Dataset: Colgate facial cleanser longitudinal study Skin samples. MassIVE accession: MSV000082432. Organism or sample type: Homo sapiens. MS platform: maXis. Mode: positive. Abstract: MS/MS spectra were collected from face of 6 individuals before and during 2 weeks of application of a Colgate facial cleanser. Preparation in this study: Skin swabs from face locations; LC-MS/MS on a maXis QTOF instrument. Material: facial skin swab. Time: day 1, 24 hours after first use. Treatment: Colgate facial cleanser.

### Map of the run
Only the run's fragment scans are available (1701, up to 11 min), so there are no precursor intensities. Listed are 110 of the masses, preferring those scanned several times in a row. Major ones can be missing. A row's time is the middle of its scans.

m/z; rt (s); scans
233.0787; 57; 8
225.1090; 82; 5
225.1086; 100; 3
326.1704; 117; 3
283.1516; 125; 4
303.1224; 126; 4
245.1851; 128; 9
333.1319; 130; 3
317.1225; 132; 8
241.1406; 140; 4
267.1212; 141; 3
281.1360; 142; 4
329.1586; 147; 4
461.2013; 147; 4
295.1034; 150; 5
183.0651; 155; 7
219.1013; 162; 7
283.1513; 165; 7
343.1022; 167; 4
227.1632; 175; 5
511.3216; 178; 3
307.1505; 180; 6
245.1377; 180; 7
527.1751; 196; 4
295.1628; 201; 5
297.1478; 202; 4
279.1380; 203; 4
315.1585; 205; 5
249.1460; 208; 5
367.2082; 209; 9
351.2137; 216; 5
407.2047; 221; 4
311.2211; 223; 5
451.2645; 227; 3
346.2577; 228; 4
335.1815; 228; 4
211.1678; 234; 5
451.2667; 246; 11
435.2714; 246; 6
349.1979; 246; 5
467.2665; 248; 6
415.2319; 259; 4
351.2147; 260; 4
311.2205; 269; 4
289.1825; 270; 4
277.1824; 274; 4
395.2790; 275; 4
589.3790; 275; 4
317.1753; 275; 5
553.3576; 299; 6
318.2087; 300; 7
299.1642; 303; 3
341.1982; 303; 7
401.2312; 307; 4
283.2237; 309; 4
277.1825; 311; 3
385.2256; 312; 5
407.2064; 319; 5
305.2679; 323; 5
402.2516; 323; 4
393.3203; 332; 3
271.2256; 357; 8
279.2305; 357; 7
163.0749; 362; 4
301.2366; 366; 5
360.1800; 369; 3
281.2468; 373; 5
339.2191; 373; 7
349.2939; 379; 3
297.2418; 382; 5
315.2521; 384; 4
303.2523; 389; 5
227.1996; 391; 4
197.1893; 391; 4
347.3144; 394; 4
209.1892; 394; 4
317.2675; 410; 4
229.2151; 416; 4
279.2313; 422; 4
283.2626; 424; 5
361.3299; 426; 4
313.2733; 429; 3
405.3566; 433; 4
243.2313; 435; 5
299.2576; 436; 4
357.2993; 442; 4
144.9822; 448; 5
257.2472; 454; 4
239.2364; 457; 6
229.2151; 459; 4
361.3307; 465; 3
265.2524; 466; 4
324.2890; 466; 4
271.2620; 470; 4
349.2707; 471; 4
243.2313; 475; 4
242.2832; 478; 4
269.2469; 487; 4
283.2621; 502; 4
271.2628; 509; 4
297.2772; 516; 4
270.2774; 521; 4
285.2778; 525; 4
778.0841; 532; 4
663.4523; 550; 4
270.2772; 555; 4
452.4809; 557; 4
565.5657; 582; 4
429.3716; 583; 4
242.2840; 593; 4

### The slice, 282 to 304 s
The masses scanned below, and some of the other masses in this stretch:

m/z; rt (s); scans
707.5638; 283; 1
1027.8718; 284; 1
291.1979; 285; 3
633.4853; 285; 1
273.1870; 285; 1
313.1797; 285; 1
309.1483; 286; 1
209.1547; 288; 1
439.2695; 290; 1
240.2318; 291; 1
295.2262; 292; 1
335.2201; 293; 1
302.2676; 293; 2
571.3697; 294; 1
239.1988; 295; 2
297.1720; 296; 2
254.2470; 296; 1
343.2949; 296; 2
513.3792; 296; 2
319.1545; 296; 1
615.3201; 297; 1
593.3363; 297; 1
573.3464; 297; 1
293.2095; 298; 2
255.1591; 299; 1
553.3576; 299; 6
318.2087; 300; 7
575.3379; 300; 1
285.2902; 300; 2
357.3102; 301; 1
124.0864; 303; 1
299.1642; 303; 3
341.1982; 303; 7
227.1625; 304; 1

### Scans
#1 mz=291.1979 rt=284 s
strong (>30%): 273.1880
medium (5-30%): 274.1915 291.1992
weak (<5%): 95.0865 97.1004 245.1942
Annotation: Ion C15H31O3S+, likely [M+H]+ of C15H30O3S; structure open. Estimated probability 0.77.
Peak formulas, by exact mass: 291.1992 = precursor; 273.1880 = C15H29O2S+ loss of H2O; 245.1942 = C14H29OS+ loss of CH2O2

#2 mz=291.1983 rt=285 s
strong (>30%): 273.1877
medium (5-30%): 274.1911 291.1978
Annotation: Ion C15H31O3S+, likely [M+H]+ of C15H30O3S; structure open. Estimated probability 0.78.
Peak formulas, by exact mass: 291.1978 = precursor; 273.1877 = C15H29O2S+ loss of H2O

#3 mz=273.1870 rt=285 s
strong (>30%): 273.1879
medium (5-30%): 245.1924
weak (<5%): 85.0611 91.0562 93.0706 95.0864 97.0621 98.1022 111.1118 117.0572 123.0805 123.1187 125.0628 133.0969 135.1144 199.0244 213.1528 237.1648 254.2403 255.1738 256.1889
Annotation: Losses from the precursor: CO to 245.1924, 2 H2O to 237.1648. Low-mass fragments fit 95.0864 C7H11+, 93.0706 C7H9+.

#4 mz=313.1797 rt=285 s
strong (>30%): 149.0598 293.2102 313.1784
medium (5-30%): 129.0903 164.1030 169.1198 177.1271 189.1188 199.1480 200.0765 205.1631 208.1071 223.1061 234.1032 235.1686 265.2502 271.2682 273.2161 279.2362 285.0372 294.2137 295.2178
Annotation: Appears at about the same time as scan 1, and the two masses fit one molecule, C15H30O3S, as [M+H]+ there and [M+Na]+ here. That would make the ion C15H30NaO3S+.

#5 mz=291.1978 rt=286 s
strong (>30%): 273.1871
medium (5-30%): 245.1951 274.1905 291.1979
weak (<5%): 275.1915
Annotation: Ion C15H31O3S+, likely [M+H]+ of C15H30O3S; structure open. Estimated probability 0.78.
Peak formulas, by exact mass: 291.1979 = precursor; 273.1871 = C15H29O2S+ loss of H2O

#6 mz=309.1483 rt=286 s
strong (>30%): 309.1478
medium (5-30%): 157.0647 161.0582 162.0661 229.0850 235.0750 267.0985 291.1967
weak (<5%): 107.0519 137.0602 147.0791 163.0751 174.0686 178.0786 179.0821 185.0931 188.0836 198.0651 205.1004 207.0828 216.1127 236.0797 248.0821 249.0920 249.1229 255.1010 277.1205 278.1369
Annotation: Best ion formula, uncertain: C20H21O3+. Estimated probability 0.84.
Peak formulas, by exact mass: 309.1478 = precursor; 277.1205 = C19H17O2+ loss of CH4O; 255.1010 = C16H15O3+ loss of C4H6; 249.0920 = C17H13O2+ loss of C3H8O; 235.0750 = C16H11O2+ loss of C4H10O; 229.0850 = C14H13O3+ loss of C6H8; 205.1004 = C16H13+; 163.0751 = C10H11O2+; 161.0582 = C10H9O2+; 157.0647 = C11H9O+; 147.0791 = C10H11O+; 137.0602 = C8H9O2+

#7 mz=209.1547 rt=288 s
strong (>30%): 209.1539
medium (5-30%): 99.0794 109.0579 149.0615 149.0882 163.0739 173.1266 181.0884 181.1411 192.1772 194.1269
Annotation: Best ion formula, uncertain: C13H21O2+. A better scan would help confirm this. Much of the strong signal is not assigned to this ion.

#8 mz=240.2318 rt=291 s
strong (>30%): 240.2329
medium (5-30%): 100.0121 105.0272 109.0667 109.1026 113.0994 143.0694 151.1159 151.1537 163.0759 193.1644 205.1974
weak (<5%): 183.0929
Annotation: The ion is C15H30NO+. A better scan would help confirm this.

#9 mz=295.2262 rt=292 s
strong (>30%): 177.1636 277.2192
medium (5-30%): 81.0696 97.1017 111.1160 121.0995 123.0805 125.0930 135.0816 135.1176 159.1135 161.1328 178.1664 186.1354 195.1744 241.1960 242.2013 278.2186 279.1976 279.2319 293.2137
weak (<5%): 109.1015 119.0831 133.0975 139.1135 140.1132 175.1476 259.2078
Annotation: Ion C18H31O3+, likely [M+H]+ of C18H30O3; structure open. Estimated probability 0.75.
Peak formulas, by exact mass: 241.1960 = C18H25+ loss of 3 H2O; 195.1744 = C13H23O+; 177.1636 = C13H21+; 175.1476 = C13H19+; 161.1328 = C12H17+; 135.1176 = C10H15+; 123.0805 = C8H11O+; 121.0995 = C9H13+; 111.1160 = C8H15+; 109.1015 = C8H13+; 97.1017 = C7H13+; 81.0696 = C6H9+

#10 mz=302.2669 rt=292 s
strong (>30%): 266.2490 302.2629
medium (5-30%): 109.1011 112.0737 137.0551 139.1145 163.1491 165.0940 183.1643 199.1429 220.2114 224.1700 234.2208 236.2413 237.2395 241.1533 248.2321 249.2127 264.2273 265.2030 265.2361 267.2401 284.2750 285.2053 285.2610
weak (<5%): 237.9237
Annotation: Best ion formula, uncertain: C17H36NO3+. A better scan would help confirm this. Estimated probability 0.82.
Peak formulas, by exact mass: 266.2490 = C17H32NO+ loss of 2 H2O; 234.2208 = C16H28N+; 109.1011 = C8H13+
Structure candidates for C17H35NO3 [M+H]+, most likely first: 2-dodecyl-5-(hydroxymethyl)pyrrolidine-3,4-diol, CCCCCCCCCCCCC1NC(CO)C(O)C1O: 0.04; 2-(hydroxymethyl)-6-undecylpiperidine-3,4-diol, CCCCCCCCCCCC1CC(O)C(O)C(CO)N1: 0.03; 2-(1-hydroxytridecyl)pyrrolidine-3,4-diol, CCCCCCCCCCCCC(O)C1NCC(O)C1O: 0.03; not listed: 0.90

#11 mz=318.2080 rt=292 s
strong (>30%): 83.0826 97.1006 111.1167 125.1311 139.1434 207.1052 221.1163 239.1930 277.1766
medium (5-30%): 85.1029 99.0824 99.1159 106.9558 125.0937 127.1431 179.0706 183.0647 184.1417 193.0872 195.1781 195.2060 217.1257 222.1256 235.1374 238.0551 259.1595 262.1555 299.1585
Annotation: Best ion formula, uncertain: C16H32NO3S+. A better scan would help confirm this.

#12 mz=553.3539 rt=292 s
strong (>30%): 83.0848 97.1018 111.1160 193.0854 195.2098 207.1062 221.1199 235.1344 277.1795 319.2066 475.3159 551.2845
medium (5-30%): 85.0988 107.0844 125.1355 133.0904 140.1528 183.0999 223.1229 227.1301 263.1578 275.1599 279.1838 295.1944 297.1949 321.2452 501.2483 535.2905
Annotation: Possibly a dimer of the ion at 277.1795. Low-mass fragments fit 111.1160 C8H15+, 97.1018 C7H13+, 83.0848 C6H11+.

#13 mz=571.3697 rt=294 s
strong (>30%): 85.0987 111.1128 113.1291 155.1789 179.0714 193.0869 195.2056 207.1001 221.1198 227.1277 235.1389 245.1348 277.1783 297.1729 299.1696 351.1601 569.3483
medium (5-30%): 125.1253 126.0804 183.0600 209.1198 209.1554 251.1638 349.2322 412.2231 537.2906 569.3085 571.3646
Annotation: Low-mass fragments fit 155.1789 C11H23+.

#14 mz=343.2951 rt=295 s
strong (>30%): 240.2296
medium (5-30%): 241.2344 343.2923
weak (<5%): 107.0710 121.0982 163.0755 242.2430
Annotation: The ion is C19H39N2O3+. A better scan would help confirm this. Estimated probability 0.98.
Peak formulas, by exact mass: 343.2923 = precursor; 240.2296 = C15H30NO+; 163.0755 = C10H11O2+

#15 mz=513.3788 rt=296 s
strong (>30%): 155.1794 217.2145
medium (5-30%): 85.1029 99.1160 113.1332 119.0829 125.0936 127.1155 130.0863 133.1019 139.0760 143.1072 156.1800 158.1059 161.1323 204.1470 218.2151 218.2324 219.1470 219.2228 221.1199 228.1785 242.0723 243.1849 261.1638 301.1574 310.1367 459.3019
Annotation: Low-mass fragments fit 161.1323 C12H17+, 155.1794 C11H23+, 143.1072 C8H15O2+, 133.1019 C10H13+, 113.1332 C8H17+, 99.1160 C7H15+.

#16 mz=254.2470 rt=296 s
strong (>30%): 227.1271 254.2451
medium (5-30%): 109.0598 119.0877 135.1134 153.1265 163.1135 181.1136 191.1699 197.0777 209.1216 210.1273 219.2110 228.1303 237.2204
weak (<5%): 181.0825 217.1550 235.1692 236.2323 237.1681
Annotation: The ion is C16H32NO+. A better scan would help confirm this. Much of the strong signal is not assigned to this ion.

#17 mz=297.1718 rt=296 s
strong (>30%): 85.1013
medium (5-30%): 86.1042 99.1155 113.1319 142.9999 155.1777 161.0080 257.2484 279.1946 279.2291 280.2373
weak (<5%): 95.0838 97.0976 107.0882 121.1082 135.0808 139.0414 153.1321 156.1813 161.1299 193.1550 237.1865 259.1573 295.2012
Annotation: Candidate ion formulas, none certain: C16H26ClN2O+ 0.16. Low-mass fragments fit 155.1777 C11H23+, 113.1319 C8H17+, 99.1155 C7H15+, 85.1013 C6H13+.

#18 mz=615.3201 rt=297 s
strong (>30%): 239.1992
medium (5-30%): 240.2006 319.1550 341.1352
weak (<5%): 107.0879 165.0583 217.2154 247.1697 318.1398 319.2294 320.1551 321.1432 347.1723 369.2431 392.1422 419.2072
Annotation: Best ion formula, uncertain: C26H56NaO10S2+. Estimated probability 0.79.
Peak formulas, by exact mass: 247.1697 = C16H23O2+
Structure candidates for C13H28O5S [2M+Na]+, most likely first: 13-hydroxytridecyl hydrogen sulfate, O=S(=O)(O)OCCCCCCCCCCCCCO: 0.08; CCCCCCCCCCOCCCOS(=O)(=O)O (in silico): 0.03; not listed: 0.89

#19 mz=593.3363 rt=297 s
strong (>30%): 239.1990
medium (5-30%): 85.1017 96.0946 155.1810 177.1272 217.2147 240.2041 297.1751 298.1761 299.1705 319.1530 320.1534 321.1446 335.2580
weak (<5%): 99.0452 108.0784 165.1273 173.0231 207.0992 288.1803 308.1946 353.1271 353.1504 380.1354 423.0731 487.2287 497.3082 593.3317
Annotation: Best ion formula, uncertain: C26H57O10S2+. Another ion of the same compound would help confirm this. Estimated probability 0.77.
Peak formulas, by exact mass: 593.3317 = precursor; 335.2580 = C18H39O3S+; 299.1705 = C12H27O8+; 239.1990 = C15H27O2+; 217.2147 = C13H29O2+; 207.0992 = C12H15O3+; 177.1272 = C12H17O+; 85.1017 = C6H13+

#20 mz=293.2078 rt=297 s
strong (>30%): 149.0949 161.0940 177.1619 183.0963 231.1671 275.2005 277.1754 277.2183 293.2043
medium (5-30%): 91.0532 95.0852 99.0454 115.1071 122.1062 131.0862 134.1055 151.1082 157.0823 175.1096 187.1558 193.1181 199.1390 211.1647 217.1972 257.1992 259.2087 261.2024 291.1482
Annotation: Low-mass fragments fit 131.0862 C10H11+, 95.0852 C7H11+.

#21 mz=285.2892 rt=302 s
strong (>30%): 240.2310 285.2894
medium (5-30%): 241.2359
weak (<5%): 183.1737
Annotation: Likely N-[3-(Dimethylamino)propyl]dodecanamide, CCCCCCCCCCCC(=O)NCCCN(C)C or a close isomer (C17H36N2O, [M+H]+). Estimated probability 0.90. Likely class: Fatty Acyls.
Peak formulas, by exact mass: 285.2894 = precursor; 240.2310 = C15H30NO+ loss of C2H7N

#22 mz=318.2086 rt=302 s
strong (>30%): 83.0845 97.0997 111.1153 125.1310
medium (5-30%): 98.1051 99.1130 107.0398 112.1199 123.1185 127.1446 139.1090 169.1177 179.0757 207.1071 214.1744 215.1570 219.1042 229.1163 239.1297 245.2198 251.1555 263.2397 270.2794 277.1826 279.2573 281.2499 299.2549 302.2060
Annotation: Ion C16H32NO3S+, likely [M+H]+ of C16H31NO3S; structure open. Estimated probability 0.80.
Peak formulas, by exact mass: 277.1826 = C14H29O3S+ loss of C2H3N; 219.1042 = C10H19O3S+ loss of C6H13N; 125.1310 = C9H17+; 111.1153 = C8H15+; 97.0997 = C7H13+; 83.0845 = C6H11+

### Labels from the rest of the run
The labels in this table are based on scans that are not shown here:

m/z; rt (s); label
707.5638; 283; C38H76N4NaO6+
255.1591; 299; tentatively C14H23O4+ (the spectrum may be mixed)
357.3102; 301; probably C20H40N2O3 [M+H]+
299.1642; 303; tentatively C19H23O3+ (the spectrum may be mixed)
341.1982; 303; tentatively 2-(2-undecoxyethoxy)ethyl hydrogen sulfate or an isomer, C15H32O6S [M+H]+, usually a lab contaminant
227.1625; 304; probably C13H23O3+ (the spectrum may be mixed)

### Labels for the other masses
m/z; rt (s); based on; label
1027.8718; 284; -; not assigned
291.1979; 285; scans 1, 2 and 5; probably C15H30O3S [M+H]+
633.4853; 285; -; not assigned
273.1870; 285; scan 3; not assigned
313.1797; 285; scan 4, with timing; probably [M+Na]+ of the molecule that gives 291.1979 (C15H30O3S)
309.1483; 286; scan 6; tentatively C20H21O3+
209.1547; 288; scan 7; tentatively C13H21O2+ (the spectrum may be mixed)
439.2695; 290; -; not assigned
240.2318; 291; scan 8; probably C15H30NO+
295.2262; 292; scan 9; probably C18H30O3 [M+H]+
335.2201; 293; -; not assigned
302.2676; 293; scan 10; tentatively C17H36NO3+
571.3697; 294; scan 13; not assigned
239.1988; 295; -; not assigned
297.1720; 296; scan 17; not assigned
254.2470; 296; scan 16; probably C16H32NO+ (the spectrum may be mixed)
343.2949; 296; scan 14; probably C19H39N2O3+
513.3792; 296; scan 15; not assigned
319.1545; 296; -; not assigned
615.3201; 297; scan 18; tentatively C26H56NaO10S2+
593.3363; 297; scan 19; tentatively C26H57O10S2+
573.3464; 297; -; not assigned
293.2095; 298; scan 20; not assigned
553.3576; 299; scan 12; not assigned
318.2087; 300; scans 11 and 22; probably C16H31NO3S [M+H]+
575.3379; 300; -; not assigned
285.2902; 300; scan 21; likely N-[3-(Dimethylamino)propyl]dodecanamide or an isomer, C17H36N2O [M+H]+, usually a lab contaminant
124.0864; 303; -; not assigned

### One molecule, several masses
- At 285 s, 2 masses probably come from one molecule, C15H30O3S: 291.1979 [M+H]+ and 313.1797 [M+Na]+.